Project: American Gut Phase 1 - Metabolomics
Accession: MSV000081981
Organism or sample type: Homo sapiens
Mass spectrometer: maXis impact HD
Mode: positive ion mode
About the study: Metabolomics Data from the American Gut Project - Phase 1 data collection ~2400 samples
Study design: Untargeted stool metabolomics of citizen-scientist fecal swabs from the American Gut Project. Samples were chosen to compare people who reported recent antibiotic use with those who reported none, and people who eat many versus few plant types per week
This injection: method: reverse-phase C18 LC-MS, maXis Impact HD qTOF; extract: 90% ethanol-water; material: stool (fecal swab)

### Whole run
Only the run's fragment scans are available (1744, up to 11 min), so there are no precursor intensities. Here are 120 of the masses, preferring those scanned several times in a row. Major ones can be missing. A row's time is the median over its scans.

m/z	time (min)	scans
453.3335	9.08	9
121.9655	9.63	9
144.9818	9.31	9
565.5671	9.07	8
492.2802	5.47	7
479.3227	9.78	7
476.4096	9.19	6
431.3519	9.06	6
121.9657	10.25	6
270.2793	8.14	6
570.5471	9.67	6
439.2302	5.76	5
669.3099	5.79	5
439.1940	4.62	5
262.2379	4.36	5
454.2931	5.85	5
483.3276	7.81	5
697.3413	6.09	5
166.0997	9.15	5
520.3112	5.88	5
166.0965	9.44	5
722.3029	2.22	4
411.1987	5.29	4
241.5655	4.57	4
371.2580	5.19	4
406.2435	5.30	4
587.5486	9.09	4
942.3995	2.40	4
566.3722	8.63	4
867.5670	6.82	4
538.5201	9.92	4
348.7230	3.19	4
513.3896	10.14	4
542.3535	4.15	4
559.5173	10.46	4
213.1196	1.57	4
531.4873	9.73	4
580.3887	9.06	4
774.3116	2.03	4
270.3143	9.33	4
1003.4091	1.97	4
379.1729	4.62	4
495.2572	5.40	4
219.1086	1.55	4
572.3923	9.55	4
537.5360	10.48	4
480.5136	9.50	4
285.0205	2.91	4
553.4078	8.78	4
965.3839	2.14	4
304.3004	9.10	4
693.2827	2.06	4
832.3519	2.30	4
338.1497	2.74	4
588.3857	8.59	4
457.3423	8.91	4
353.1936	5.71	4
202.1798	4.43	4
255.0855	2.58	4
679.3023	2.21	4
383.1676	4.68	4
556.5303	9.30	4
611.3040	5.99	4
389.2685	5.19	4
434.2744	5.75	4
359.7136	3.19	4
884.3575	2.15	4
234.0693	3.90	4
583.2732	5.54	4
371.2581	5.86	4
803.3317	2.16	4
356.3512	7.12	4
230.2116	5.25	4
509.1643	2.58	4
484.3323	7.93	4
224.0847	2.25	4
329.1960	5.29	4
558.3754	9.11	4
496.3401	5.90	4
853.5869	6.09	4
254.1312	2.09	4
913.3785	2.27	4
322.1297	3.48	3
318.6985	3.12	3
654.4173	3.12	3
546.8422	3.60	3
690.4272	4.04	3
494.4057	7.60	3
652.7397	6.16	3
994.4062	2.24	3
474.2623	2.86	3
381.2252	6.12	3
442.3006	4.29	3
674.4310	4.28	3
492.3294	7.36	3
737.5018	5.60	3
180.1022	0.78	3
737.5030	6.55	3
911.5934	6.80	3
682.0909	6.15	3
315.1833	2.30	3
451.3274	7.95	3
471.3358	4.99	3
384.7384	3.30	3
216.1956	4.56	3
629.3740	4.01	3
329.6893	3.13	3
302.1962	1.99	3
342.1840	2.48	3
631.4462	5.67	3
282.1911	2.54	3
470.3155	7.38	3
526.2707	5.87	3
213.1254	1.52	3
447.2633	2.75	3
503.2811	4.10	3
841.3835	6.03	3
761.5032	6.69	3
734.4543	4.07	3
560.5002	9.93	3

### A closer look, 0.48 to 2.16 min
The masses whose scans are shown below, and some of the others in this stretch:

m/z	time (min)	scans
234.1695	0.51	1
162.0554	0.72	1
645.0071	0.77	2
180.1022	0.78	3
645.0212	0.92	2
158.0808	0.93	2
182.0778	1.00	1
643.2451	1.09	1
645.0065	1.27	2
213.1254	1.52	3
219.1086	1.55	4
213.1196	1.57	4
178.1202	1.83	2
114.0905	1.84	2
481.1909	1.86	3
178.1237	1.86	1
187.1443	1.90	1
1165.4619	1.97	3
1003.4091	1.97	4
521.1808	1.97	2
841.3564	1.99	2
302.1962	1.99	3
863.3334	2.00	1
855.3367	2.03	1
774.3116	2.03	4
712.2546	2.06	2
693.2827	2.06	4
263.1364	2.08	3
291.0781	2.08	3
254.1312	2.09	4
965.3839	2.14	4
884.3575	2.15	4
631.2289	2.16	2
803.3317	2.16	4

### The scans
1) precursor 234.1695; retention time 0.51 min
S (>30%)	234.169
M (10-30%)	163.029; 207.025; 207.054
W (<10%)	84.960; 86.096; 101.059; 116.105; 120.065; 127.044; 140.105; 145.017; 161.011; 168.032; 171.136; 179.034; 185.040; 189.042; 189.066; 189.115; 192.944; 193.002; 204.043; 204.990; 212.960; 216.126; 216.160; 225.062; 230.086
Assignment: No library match. No formula scored well. By mass alone: 120.065 C4H10NO3+, 86.096 C5H12N+.

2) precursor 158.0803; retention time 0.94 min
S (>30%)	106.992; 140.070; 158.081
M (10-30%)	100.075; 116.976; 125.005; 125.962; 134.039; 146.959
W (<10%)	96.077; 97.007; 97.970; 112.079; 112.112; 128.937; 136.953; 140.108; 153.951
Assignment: Tentative composition C7H12NO3+. A better scan would help confirm this.

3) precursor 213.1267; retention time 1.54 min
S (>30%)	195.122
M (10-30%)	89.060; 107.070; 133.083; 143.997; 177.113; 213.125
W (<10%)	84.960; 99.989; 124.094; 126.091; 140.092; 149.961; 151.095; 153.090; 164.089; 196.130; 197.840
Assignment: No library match. No formula scored well. By mass alone: 107.070 C4H11O3+.

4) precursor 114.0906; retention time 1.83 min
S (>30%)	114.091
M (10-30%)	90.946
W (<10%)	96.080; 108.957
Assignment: Ion C6H12NO+, likely [M+H]+ of C6H11NO; structure open.

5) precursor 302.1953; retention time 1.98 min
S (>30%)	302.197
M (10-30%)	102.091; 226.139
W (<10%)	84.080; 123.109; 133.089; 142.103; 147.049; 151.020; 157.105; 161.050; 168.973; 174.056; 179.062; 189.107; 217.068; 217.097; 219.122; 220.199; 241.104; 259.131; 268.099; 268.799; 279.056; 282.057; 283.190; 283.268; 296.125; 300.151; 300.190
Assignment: Tentative composition C15H28NO5+. A better scan would help confirm this.

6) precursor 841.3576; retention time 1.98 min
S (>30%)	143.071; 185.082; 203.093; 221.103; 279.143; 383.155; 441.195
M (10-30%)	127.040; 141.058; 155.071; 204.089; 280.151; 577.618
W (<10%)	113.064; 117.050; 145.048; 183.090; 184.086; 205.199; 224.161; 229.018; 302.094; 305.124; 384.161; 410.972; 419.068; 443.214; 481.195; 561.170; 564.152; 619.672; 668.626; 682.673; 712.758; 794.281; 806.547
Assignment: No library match. No formula scored well. By mass alone: 155.071 C8H11O3+, 143.071 C7H11O3+, 127.040 C6H7O3+.

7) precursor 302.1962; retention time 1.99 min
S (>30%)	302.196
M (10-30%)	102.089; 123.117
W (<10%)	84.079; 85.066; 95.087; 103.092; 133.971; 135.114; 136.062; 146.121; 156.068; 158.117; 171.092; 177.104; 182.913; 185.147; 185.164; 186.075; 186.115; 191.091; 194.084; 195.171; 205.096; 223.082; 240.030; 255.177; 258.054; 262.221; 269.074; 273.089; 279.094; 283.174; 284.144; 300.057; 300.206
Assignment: Tentative composition C15H28NO5+. A better scan would help confirm this.

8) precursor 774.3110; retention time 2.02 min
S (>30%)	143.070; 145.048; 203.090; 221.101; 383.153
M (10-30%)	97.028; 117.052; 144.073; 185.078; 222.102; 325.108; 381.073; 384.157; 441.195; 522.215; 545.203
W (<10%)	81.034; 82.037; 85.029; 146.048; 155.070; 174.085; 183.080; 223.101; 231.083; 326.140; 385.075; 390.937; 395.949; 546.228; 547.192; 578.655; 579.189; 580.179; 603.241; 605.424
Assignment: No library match. No formula scored well. By mass alone: 155.070 C8H11O3+, 143.070 C7H11O3+, 85.029 C4H5O2+, 81.034 C5H5O+.

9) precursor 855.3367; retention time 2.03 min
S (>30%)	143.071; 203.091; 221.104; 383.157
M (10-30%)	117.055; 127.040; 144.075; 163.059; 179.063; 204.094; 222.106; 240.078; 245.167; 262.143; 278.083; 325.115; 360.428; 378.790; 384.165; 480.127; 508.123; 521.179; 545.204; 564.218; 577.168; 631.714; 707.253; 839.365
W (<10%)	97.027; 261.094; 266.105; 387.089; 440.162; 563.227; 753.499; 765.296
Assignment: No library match. No formula scored well. By mass alone: 127.040 C6H7O3+, 117.055 C5H9O3+.

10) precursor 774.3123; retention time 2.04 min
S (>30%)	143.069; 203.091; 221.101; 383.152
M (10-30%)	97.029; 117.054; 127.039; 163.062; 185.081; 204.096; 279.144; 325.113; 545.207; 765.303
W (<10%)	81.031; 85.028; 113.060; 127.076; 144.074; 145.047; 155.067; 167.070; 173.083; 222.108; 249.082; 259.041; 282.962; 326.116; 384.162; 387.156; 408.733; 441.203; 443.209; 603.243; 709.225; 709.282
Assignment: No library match. No formula scored well. By mass alone: 127.039 C6H7O3+, 117.054 C5H9O3+, 113.060 C6H9O2+, 97.029 C5H5O2+, 85.028 C4H5O2+.

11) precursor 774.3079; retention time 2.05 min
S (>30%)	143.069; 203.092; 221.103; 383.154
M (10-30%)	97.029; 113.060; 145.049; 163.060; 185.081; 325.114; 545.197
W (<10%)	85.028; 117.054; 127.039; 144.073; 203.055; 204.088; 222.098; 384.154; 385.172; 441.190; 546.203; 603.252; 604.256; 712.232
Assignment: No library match. No formula scored well. By mass alone: 127.039 C6H7O3+, 113.060 C6H9O2+, 97.029 C5H5O2+, 85.028 C4H5O2+.

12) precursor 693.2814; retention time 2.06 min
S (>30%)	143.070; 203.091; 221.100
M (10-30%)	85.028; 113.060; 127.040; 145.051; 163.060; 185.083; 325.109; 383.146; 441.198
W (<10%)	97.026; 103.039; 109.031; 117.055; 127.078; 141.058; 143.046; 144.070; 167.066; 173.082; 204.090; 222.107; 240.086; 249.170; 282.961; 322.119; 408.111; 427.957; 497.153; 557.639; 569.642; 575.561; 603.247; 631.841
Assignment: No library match. No formula scored well. By mass alone: 113.060 C6H9O2+, 103.039 C4H7O3+, 85.028 C4H5O2+.

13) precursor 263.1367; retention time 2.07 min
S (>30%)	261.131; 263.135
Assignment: Tentative composition C12H20N2NaO3+. Another ion of the same compound would help confirm this.

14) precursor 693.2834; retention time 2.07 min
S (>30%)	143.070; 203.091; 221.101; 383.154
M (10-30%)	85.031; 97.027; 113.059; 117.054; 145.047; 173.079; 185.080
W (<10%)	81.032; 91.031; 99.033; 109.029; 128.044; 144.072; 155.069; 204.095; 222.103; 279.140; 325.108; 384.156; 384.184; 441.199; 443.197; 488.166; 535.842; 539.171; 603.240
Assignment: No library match. No formula scored well. By mass alone: 143.070 C7H11O3+, 117.054 C5H9O3+.

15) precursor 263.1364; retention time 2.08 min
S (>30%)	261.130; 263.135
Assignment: Tentative composition C12H20N2NaO3+. Another ion of the same compound would help confirm this.

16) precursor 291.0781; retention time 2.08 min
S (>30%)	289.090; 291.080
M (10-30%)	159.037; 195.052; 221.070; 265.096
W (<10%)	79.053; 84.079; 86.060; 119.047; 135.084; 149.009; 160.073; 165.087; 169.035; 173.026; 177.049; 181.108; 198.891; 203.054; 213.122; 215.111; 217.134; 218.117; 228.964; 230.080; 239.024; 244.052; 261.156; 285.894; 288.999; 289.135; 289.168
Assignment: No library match. No formula scored well. By mass alone: 86.060 C4H8NO+, 79.053 C6H7+.

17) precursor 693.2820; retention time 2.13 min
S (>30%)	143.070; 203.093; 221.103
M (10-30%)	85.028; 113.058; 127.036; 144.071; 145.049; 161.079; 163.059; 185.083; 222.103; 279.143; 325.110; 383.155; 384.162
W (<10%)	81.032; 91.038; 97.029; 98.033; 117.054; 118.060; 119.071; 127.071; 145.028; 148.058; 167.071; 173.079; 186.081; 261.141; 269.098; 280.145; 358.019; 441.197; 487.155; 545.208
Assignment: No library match. No formula scored well. By mass alone: 167.071 C9H11O3+, 119.071 C5H11O3+, 117.054 C5H9O3+, 97.029 C5H5O2+, 85.028 C4H5O2+.

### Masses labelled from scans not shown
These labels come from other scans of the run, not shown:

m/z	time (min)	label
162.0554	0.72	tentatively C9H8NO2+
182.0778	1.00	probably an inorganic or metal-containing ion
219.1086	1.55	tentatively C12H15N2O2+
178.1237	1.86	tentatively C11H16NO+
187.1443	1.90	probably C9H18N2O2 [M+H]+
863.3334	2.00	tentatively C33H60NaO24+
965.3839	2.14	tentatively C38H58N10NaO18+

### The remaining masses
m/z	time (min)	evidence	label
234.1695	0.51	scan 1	no label
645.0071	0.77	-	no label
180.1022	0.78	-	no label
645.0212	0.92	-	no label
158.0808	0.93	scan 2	tentatively C7H12NO3+
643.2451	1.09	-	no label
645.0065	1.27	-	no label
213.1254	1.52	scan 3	no label
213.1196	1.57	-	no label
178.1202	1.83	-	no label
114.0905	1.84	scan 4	probably C6H11NO [M+H]+
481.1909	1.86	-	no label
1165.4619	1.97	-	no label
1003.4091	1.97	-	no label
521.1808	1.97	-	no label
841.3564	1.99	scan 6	no label
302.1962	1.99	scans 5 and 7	tentatively C15H28NO5+
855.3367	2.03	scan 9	no label
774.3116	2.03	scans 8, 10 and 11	no label
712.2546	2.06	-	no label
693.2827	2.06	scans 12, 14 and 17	no label
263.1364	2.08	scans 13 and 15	tentatively C12H20N2NaO3+
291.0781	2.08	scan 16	no label
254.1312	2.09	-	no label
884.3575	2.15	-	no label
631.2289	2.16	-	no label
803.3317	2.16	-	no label